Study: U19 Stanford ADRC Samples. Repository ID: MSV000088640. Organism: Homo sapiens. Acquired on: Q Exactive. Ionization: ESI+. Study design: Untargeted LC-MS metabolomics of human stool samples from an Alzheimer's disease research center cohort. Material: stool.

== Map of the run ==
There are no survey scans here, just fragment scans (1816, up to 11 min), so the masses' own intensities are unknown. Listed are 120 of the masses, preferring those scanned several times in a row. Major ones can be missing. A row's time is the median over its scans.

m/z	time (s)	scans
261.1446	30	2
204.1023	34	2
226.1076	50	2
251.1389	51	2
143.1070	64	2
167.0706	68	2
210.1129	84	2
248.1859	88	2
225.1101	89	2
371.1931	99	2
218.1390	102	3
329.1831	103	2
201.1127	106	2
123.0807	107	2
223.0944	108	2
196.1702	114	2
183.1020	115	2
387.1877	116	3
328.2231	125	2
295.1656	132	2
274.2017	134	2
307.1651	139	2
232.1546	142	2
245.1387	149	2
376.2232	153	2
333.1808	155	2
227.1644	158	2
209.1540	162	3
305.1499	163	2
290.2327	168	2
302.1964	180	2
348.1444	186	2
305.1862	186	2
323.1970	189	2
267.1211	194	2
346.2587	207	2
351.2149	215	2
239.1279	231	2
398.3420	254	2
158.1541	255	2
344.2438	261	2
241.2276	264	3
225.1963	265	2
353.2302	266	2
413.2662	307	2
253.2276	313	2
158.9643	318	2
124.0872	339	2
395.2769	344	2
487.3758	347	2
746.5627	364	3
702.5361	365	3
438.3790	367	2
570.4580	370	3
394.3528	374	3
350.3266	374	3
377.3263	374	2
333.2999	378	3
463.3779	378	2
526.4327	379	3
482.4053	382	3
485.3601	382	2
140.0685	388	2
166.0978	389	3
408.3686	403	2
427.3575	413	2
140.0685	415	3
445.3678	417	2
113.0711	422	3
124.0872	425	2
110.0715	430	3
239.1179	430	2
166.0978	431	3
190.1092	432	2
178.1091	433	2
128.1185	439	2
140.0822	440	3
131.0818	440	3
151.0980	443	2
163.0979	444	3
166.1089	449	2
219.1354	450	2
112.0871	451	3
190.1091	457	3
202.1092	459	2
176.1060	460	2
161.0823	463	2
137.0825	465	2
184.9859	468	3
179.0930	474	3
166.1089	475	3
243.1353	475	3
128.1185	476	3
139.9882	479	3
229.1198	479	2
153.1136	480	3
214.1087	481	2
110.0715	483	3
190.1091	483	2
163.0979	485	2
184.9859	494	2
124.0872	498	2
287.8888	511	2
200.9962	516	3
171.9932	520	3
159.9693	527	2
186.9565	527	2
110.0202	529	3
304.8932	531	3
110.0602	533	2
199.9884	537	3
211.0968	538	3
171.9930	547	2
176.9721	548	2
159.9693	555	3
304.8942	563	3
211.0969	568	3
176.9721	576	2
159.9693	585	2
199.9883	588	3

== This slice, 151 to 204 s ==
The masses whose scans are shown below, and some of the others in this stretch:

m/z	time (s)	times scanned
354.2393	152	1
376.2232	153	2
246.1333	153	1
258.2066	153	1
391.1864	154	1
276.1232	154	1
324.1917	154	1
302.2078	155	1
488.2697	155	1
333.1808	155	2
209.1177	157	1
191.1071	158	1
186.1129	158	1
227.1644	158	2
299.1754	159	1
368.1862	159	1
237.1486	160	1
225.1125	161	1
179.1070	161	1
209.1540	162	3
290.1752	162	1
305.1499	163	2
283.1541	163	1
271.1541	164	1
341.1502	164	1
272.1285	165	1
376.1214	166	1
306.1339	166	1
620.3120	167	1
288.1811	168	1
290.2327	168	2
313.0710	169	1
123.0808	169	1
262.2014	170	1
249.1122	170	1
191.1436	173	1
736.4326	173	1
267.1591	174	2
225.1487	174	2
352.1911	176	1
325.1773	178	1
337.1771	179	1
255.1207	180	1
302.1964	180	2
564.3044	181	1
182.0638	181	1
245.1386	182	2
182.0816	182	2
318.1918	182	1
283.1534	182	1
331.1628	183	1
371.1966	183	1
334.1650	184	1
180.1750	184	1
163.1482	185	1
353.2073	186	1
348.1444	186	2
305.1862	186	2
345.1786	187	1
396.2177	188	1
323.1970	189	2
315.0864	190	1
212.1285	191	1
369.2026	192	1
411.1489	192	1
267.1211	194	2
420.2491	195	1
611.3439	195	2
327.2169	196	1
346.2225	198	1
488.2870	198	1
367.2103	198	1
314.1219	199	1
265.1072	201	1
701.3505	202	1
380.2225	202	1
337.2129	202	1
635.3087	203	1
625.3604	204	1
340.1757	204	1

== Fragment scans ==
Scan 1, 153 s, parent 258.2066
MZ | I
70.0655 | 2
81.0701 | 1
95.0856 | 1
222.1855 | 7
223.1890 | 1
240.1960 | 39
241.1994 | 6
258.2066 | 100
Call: C14H28NO3+; most likely C14H27NO3 as [M+H]+. No structure assigned.
Chance of each structure for C14H27NO3 [M+H]+:
  CC1NC(CCCCCCCC(=O)O)CCC1O, p=21%
  none of these, p=79%
Annotated peaks:
  258.2066: precursor
  240.1960: C14H26NO2+ (H2O lost)
  222.1855: C14H24NO+ (2 H2O lost)
  70.0655: C4H8N+

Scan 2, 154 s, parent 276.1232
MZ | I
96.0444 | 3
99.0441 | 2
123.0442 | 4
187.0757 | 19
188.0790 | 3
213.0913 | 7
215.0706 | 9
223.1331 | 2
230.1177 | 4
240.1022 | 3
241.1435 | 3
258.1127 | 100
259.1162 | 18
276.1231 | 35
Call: Ion formula C15H18NO4+; adduct and structure open.
Annotated peaks:
  276.1231: precursor
  258.1127: C15H16NO3+ (H2O lost)
  215.0706: C13H11O3+ (C2H7NO lost)
  213.0913: C14H13O2+ (CH5NO2 lost)
  187.0757: C12H11O2+ (C3H7NO2 lost)

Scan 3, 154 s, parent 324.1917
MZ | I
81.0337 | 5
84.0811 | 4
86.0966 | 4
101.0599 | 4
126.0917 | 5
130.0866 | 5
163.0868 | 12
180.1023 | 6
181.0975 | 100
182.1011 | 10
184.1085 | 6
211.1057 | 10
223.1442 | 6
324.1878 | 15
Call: Formula C16H25N3O4 ([M+H]+), rings plus double bonds: 6. No structure assigned.
Annotated peaks:
  223.1442: C12H19N2O2+
  184.1085: C8H14N3O2+
  181.0975: C9H13N2O2+
  180.1023: C10H14NO2+
  163.0868: C9H11N2O+
  130.0866: C6H12NO2+
  126.0917: C7H12NO+
  84.0811: C5H10N+
  81.0337: C5H5O+

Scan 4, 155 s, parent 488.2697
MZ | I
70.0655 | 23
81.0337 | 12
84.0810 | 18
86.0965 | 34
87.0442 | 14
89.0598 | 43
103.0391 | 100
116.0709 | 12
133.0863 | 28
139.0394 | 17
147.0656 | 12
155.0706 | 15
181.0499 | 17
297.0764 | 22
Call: Ion formula probably C20H42NO12+.
Annotated peaks:
  181.0499: C9H9O4+
  155.0706: C8H11O3+
  147.0656: C6H11O4+
  139.0394: C7H7O3+
  133.0863: C6H13O3+
  103.0391: C4H7O3+
  89.0598: C4H9O2+
  87.0442: C4H7O2+
  81.0337: C5H5O+

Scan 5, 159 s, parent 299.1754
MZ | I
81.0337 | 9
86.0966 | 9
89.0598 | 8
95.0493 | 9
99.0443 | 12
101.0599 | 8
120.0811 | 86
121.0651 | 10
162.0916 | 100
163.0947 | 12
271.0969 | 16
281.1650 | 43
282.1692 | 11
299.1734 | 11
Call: Ion formula C18H23N2O2+; adduct and structure open.
Annotated peaks:
  299.1734: precursor
  281.1650: C18H21N2O+ (H2O lost)
  162.0916: C10H12NO+
  121.0651: C8H9O+
  120.0811: C8H10N+
  101.0599: C5H9O2+
  99.0443: C5H7O2+
  95.0493: C6H7O+
  86.0966: C5H12N+
  81.0337: C5H5O+

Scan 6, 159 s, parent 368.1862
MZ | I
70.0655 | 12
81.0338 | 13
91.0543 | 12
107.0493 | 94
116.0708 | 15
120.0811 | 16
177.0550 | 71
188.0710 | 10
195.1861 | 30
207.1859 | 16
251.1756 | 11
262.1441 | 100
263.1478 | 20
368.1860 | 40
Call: C22H26NO4+; most likely C22H25NO4 as [M+H]+. No structure assigned.
Annotated peaks:
  368.1860: precursor
  262.1441: C15H20NO3+
  188.0710: C11H10NO2+
  177.0550: C10H9O3+
  120.0811: C8H10N+
  116.0708: C5H10NO2+
  107.0493: C7H7O+
  91.0543: C7H7+
  81.0338: C5H5O+
  70.0655: C4H8N+

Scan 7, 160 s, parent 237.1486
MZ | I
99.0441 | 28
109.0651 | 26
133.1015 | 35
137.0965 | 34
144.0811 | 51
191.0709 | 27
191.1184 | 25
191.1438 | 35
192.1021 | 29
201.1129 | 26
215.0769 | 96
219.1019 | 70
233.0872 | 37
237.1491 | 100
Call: Mass differences fit CH2O2 to 191.1438. By mass alone: 137.0965 C9H13O+, 133.1015 C10H13+, 109.0651 C7H9O+, 99.0441 C5H7O2+.

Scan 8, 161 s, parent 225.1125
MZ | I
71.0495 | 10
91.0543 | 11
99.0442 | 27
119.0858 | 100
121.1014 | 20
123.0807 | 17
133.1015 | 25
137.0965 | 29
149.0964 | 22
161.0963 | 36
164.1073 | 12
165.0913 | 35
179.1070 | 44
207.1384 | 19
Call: Ion formula C12H17O4+; adduct and structure open.
Annotated peaks:
  179.1070: C11H15O2+ (CH2O2 lost)
  165.0913: C10H13O2+ (C2H4O2 lost)
  161.0963: C11H13O+ (CH2O2 + H2O lost)
  149.0964: C10H13O+ (C2H4O3 lost)
  137.0965: C9H13O+ (C3H4O3 lost)
  133.1015: C10H13+ (C2H4O4 lost)
  123.0807: C8H11O+
  121.1014: C9H13+
  119.0858: C9H11+
  99.0442: C5H7O2+
  91.0543: C7H7+
  71.0495: C4H7O+

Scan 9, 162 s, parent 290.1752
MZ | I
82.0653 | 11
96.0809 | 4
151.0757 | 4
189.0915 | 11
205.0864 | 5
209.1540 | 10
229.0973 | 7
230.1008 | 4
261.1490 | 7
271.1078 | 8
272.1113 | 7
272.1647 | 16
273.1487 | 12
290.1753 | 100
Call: Ion formula C17H24NO3+; adduct and structure open.
Annotated peaks:
  290.1753: precursor
  273.1487: C17H21O3+ (NH3 lost)
  272.1647: C17H22NO2+ (H2O lost)
  261.1490: C16H21O3+ (CH3N lost)
  209.1540: C13H21O2+ (C4H3NO lost)
  205.0864: C12H13O3+ (C5H11N lost)
  189.0915: C12H13O2+
  151.0757: C9H11O2+
  96.0809: C6H10N+
  82.0653: C5H8N+

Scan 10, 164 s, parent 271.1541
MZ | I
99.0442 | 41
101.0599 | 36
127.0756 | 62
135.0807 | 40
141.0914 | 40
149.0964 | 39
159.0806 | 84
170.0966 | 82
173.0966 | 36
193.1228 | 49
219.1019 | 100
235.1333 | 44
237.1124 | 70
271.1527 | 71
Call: Ion formula C14H23O5+; adduct and structure open.
Annotated peaks:
  271.1527: precursor
  237.1124: C13H17O4+
  235.1333: C14H19O3+ (2 H2O lost)
  219.1019: C13H15O3+
  193.1228: C12H17O2+ (C2H6O3 lost)
  173.0966: C12H13O+
  159.0806: C11H11O+
  149.0964: C10H13O+
  141.0914: C8H13O2+
  135.0807: C9H11O+
  127.0756: C7H11O2+
  101.0599: C5H9O2+
  99.0442: C5H7O2+

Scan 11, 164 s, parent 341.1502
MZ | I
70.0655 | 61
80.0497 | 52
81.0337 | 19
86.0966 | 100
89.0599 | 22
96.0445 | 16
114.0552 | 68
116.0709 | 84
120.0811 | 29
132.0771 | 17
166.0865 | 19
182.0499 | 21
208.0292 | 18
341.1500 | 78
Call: Ranked ion formulas (unconfirmed): C19H21N2O4+ 0.60. Top candidate: [M+H]+ of C19H20N2O4. Assuming C19H21N2O4+: peaks explained: 166.0865 C9H12NO2+, 120.0811 C8H10N+, 116.0709 C5H10NO2+, 114.0552 C5H8NO2+, 96.0445 C5H6NO+, 86.0966 C5H12N+, 81.0337 C5H5O+, 80.0497 C5H6N+, 70.0655 C4H8N+.

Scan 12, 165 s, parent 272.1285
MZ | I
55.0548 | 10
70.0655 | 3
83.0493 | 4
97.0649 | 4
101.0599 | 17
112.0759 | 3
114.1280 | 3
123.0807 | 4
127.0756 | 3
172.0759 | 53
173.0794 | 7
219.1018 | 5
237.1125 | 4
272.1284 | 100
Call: Ion formula C16H18NO3+; adduct and structure open.
Annotated peaks:
  272.1284: precursor
  219.1018: C13H15O3+ (C3H3N lost)
  172.0759: C11H10NO+
  127.0756: C7H11O2+
  123.0807: C8H11O+
  112.0759: C6H10NO+
  101.0599: C5H9O2+
  97.0649: C6H9O+
  83.0493: C5H7O+
  70.0655: C4H8N+
  55.0548: C4H7+

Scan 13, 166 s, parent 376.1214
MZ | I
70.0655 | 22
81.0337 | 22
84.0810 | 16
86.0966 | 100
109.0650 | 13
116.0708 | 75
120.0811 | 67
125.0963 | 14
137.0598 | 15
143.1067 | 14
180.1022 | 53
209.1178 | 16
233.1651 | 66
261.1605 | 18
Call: By mass alone: 143.1067 C8H15O2+, 125.0963 C8H13O+, 120.0811 C8H10N+, 116.0708 C5H10NO2+, 109.0650 C7H9O+, 86.0966 C5H12N+, 84.0810 C5H10N+, 81.0337 C5H5O+, 70.0655 C4H8N+.

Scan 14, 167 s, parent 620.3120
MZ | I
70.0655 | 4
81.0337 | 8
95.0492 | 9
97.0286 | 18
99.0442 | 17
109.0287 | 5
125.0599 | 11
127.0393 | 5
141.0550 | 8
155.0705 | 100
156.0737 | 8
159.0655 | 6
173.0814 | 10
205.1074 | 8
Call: C25H50NO16+; most likely C25H46O16 as [M+NH4]+. No structure assigned. Likely class: Organooxygen compounds.
Chance of each structure for C25H46O16 [M+NH4]+:
  COCC1OC(OC2C(COC)OC(OC)C(OC)C2OC)C(OC)C(OC)C1OC1OC(CO)C(O)C(O)C1O, p=4%
  COCC1OC(CO)C(OCC2OC(CO)C(COCC3OC(CO)C(COC)C(O)C3O)C(O)C2O)C(O)C1O, p=4%
  COCC1OC(O)C(OC)C(OC)C1OC1OC(COC)C(OC2OC(CO)C(O)C(OC)C2O)C(OC)C1OC (in silico), p=3%
  none of these, p=89%
Annotated peaks:
  205.1074: C9H17O5+
  173.0814: C8H13O4+
  159.0655: C7H11O4+
  155.0705: C8H11O3+
  141.0550: C7H9O3+
  127.0393: C6H7O3+
  125.0599: C7H9O2+
  109.0287: C6H5O2+
  99.0442: C5H7O2+
  97.0286: C5H5O2+
  95.0492: C6H7O+
  81.0337: C5H5O+

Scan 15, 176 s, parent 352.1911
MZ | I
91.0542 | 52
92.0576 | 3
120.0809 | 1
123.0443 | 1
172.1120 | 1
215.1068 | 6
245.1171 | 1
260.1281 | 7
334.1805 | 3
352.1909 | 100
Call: Level 3: related to the [M+H]+ ion of donepezil, COc1cc2c(cc1OC)C(=O)C(CC1CCN(Cc3ccccc3)CC1)C2, with -C2H4 (-28.0313 Da). (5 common, 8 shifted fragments) Formula C22H25NO3, [M+H]+. The scaffold is a hypothesis.
Annotated peaks:
  352.1909: precursor
  334.1805: C22H24NO2+ (H2O lost)
  260.1281: C15H18NO3+ (C7H8 lost)
  245.1171: C15H17O3+
  215.1068: C14H15O2+
  172.1120: C12H14N+
  123.0443: C7H7O2+
  120.0809: C8H10N+
  91.0542: C7H7+

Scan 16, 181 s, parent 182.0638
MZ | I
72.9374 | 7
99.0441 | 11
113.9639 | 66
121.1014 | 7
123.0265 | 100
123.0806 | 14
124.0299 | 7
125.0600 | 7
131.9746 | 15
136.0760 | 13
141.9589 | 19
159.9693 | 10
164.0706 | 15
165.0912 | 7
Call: By mass alone: 136.0760 C8H10NO+, 123.0806 C8H11O+.

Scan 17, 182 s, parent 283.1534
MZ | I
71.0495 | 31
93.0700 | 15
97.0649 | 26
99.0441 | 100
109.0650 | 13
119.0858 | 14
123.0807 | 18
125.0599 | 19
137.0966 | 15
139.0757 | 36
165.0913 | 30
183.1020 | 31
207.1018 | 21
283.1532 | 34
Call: Ion formula C15H23O5+; adduct and structure open.
Chance of each structure for C15H22O5 [M+H]+:
  2,5,8,11,14-Pentadecanepentone, CC(=O)CCC(=O)CCC(=O)CCC(=O)CCC(C)=O, p=13%
  4,4-bis(2-oxopropyl)nonane-2,5,8-trione, CC(=O)CCC(=O)C(CC(C)=O)(CC(C)=O)CC(C)=O, p=7%
  none of these, p=80%
Annotated peaks:
  283.1532: precursor
  207.1018: C12H15O3+ (C3H8O2 lost)
  183.1020: C10H15O3+
  165.0913: C10H13O2+
  139.0757: C8H11O2+
  137.0966: C9H13O+
  125.0599: C7H9O2+
  123.0807: C8H11O+
  119.0858: C9H11+
  109.0650: C7H9O+
  99.0441: C5H7O2+
  97.0649: C6H9O+
  93.0700: C7H9+
  71.0495: C4H7O+

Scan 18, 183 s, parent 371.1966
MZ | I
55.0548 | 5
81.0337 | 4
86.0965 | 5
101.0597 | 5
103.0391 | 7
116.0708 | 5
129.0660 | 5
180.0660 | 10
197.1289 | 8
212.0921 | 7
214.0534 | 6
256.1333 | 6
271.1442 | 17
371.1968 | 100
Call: Ion formula probably C21H27N2O4+. Another ion of the same compound would help confirm this.
Annotated peaks:
  371.1968: precursor
  271.1442: C16H19N2O2+
  256.1333: C16H18NO2+
  212.0921: C10H14NO4+
  197.1289: C10H17N2O2+
  180.0660: C9H10NO3+
  129.0660: C5H9N2O2+
  116.0708: C5H10NO2+
  103.0391: C4H7O3+
  101.0597: C5H9O2+
  86.0965: C5H12N+
  81.0337: C5H5O+
  55.0548: C4H7+

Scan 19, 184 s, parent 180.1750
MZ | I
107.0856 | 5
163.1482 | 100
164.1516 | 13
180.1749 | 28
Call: Ion formula C12H22N+; adduct and structure open. Likely class: Organonitrogen compounds.
Annotated peaks:
  180.1749: precursor
  163.1482: C12H19+ (NH3 lost)
  107.0856: C8H11+ (C4H11N lost)

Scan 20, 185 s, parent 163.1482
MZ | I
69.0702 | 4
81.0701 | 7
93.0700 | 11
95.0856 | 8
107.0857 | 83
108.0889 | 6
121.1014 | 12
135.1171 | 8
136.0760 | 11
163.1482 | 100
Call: Ion formula C12H19+; adduct and structure open.
Annotated peaks:
  163.1482: precursor
  135.1171: C10H15+ (C2H4 lost)
  121.1014: C9H13+ (C3H6 lost)
  107.0857: C8H11+ (C4H8 lost)
  95.0856: C7H11+ (C5H8 lost)
  93.0700: C7H9+ (C5H10 lost)
  81.0701: C6H9+ (C6H10 lost)
  69.0702: C5H9+ (C7H10 lost)

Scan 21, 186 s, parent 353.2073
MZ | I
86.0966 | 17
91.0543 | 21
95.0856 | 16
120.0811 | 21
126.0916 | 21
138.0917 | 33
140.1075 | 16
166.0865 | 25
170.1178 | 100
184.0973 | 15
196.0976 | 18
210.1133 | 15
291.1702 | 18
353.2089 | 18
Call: Ion formula probably C18H29N2O5+.
Chance of each structure for C18H25NO5 [M+NH4]+:
  Senecionine, CC=C1CC(C)C(C)(O)C(=O)OCC2=CCN3CCC(OC1=O)C23, p=34%
  Senecivernine, C=C1C(=O)OC2CCN3CC=C(COC(=O)C(C)(O)C(C)C1C)C23, p=6%
  retroisosenine, CC1CC2(C)CC(=O)OC3CCN4CC=C(COC(=O)C1(C)O2)C34, p=4%
  Dororenine, CC1=CC(=O)OC2CCN3CC=C(COC(=O)C(C)(O)C(C)C1)C23, p=4%
  none of these, p=52%
Annotated peaks:
  353.2089: precursor
  291.1702: C16H23N2O3+ (C2H6O2 lost)
  210.1133: C11H16NO3+
  196.0976: C10H14NO3+
  184.0973: C9H14NO3+
  170.1178: C9H16NO2+
  166.0865: C9H12NO2+
  140.1075: C8H14NO+
  138.0917: C8H12NO+
  126.0916: C7H12NO+
  120.0811: C8H10N+
  95.0856: C7H11+
  91.0543: C7H7+
  86.0966: C5H12N+

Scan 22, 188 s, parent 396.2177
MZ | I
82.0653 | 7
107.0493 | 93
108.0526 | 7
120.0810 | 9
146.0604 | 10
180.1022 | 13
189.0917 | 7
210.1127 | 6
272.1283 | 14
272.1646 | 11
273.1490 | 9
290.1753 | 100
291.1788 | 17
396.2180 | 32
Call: C24H30NO4+; most likely C24H29NO4 as [M+H]+. No structure assigned.
Annotated peaks:
  396.2180: precursor
  290.1753: C17H24NO3+
  273.1490: C17H21O3+
  272.1646: C17H22NO2+
  272.1283: C16H18NO3+
  210.1127: C11H16NO3+
  189.0917: C12H13O2+
  180.1022: C10H14NO2+
  146.0604: C9H8NO+
  120.0810: C8H10N+
  107.0493: C7H7O+
  82.0653: C5H8N+

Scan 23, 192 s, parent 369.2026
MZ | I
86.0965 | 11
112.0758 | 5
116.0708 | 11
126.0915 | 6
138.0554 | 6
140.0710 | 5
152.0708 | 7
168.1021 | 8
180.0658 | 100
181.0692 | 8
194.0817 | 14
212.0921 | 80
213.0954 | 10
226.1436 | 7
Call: Ion formula probably C18H29N2O6+.
Annotated peaks:
  226.1436: C12H20NO3+
  212.0921: C10H14NO4+
  194.0817: C10H12NO3+
  180.0658: C9H10NO3+
  168.1021: C9H14NO2+
  152.0708: C8H10NO2+
  140.0710: C7H10NO2+
  138.0554: C7H8NO2+
  126.0915: C7H12NO+
  116.0708: C5H10NO2+
  112.0758: C6H10NO+
  86.0965: C5H12N+

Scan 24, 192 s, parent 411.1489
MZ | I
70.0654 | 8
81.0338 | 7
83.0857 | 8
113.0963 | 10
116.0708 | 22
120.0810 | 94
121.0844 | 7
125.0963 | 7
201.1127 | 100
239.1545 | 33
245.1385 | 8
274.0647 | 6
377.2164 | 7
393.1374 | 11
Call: Mass differences fit H2O to 393.1374. By mass alone: 125.0963 C8H13O+, 120.0810 C8H10N+, 116.0708 C5H10NO2+, 113.0963 C7H13O+, 83.0857 C6H11+, 81.0338 C5H5O+, 70.0654 C4H8N+.

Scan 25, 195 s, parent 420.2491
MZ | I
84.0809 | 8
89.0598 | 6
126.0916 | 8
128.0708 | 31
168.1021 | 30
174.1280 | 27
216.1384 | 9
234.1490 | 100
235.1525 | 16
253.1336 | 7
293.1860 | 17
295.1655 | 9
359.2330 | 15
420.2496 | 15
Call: Ion formula probably C22H34N3O5+.
Annotated peaks:
  420.2496: precursor
  359.2330: C21H31N2O3+ (CH3NO2 lost)
  295.1655: C15H23N2O4+
  293.1860: C16H25N2O3+
  234.1490: C14H20NO2+
  216.1384: C14H18NO+
  174.1280: C12H16N+
  168.1021: C9H14NO2+
  128.0708: C6H10NO2+
  126.0916: C7H12NO+
  84.0809: C5H10N+

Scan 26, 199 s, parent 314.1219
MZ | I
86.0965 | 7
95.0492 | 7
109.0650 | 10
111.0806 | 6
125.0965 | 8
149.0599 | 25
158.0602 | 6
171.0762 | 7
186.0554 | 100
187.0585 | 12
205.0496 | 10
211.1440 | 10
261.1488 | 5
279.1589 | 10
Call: By mass alone: 171.0762 C7H11N2O3+, 125.0965 C8H13O+, 111.0806 C7H11O+, 109.0650 C7H9O+, 95.0492 C6H7O+, 86.0965 C5H12N+. Ranked ion formulas (unconfirmed): C18H20NO2S+ 0.08.

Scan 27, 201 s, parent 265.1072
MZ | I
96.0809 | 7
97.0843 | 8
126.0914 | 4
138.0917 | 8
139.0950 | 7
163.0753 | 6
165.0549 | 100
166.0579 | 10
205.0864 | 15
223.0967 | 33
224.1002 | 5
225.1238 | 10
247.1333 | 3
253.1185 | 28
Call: C14H17O5+; most likely C14H16O5 as [M+H]+. No structure assigned.
Annotated peaks:
  223.0967: C12H15O4+ (C2H2O lost)
  205.0864: C12H13O3+ (C2H4O2 lost)
  165.0549: C9H9O3+
  163.0753: C10H11O2+

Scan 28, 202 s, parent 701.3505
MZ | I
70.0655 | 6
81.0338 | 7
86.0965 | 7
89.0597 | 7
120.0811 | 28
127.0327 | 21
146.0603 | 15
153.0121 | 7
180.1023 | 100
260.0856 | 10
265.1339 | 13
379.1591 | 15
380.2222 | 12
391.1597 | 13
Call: By mass alone: 120.0811 C8H10N+, 89.0597 C4H9O2+, 86.0965 C5H12N+, 81.0338 C5H5O+, 70.0655 C4H8N+.

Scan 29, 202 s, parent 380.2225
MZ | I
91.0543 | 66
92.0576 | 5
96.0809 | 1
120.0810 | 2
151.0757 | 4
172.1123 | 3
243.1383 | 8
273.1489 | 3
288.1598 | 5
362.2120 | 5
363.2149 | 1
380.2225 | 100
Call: donepezil, C24H29NO3, [M+H]+, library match (level 2). SMILES c1c2c(cc(OC)c1OC)C(=O)C(CC1CCN(Cc3ccccc3)CC1)C2. Class: Piperidines.
Annotated peaks:
  380.2225: precursor
  362.2120: C24H28NO2+ (H2O lost)
  288.1598: C17H22NO3+ from *N1CCC(CC2Cc3cc(OC)c(OC)cc3C2=O)CC1
  273.1489: C17H21O3+
  243.1383: C16H19O2+
  172.1123: C12H14N+
  151.0757: C9H11O2+
  120.0810: C8H10N+
  96.0809: C6H10N+
  91.0543: C7H7+ benzyl/tropylium

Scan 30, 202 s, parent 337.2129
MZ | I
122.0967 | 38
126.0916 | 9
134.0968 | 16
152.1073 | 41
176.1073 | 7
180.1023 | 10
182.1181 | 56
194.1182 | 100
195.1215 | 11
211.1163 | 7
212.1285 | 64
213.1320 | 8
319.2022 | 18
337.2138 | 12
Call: C18H29N2O4+ fits the precursor's mass; [M+H]+ of C18H28N2O4. Structure not assigned.
Annotated peaks:
  337.2138: precursor
  319.2022: C18H27N2O3+ (H2O lost)
  212.1285: C11H18NO3+
  194.1182: C11H16NO2+
  182.1181: C10H16NO2+
  180.1023: C10H14NO2+
  176.1073: C11H14NO+
  152.1073: C9H14NO+
  134.0968: C9H12N+
  126.0916: C7H12NO+
  122.0967: C8H12N+

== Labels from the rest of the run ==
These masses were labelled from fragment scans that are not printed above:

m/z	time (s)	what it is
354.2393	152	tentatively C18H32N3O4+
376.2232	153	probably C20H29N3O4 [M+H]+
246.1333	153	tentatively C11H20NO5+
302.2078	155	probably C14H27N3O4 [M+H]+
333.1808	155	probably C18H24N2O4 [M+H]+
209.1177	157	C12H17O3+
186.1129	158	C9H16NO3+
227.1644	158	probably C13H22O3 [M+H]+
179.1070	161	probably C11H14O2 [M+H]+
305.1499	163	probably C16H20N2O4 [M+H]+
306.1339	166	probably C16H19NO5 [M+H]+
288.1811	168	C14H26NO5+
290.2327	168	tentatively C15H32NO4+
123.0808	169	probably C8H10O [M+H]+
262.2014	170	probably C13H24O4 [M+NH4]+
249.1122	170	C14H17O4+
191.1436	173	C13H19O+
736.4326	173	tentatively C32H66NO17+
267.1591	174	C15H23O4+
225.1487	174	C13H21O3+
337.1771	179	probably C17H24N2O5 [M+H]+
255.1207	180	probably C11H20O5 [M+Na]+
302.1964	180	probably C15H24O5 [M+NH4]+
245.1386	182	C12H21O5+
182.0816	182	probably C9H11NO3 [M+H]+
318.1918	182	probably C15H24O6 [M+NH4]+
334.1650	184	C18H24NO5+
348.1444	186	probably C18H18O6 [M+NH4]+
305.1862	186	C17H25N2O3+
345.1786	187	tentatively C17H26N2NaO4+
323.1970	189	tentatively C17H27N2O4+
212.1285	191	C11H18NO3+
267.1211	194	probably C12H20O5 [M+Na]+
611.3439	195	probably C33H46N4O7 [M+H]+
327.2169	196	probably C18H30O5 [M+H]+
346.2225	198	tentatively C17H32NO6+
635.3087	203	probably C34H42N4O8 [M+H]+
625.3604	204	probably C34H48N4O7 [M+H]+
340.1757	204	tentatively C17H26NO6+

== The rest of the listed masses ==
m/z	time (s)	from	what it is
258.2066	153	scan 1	probably C14H27NO3 [M+H]+
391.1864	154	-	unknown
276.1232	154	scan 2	C15H18NO4+
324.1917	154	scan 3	probably C16H25N3O4 [M+H]+
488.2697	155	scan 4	tentatively C20H42NO12+
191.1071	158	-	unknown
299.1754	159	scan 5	C18H23N2O2+
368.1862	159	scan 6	probably C22H25NO4 [M+H]+
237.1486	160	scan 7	unknown
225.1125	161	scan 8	C12H17O4+
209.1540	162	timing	probably [M+H-H2O]+ of the molecule that gives 227.1644 (C13H22O3)
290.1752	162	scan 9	C17H24NO3+
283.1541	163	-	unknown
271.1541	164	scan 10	C14H23O5+
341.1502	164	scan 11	unknown
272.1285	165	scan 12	C16H18NO3+
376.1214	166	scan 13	unknown
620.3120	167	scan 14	probably C25H46O16 [M+NH4]+
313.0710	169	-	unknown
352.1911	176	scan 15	probably C22H25NO3 [M+H]+
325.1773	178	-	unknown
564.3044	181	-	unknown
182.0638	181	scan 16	unknown
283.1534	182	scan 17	C15H23O5+
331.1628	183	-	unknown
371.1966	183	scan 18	tentatively C21H27N2O4+
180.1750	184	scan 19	C12H22N+
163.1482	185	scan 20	C12H19+
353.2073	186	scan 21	tentatively C18H29N2O5+
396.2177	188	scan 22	probably C24H29NO4 [M+H]+
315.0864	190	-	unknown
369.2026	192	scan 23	tentatively C18H29N2O6+
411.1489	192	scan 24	unknown
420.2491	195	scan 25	tentatively C22H34N3O5+
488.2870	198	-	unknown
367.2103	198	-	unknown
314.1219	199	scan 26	unknown
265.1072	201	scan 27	probably C14H16O5 [M+H]+
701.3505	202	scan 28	unknown
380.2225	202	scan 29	putatively donepezil, C24H29NO3 [M+H]+
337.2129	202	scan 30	probably C18H28N2O4 [M+H]+

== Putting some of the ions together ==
- At 158 s, 2 masses probably come from one molecule, C13H22O3: 227.1644 [M+H]+ and 209.1540 [M+H-H2O]+.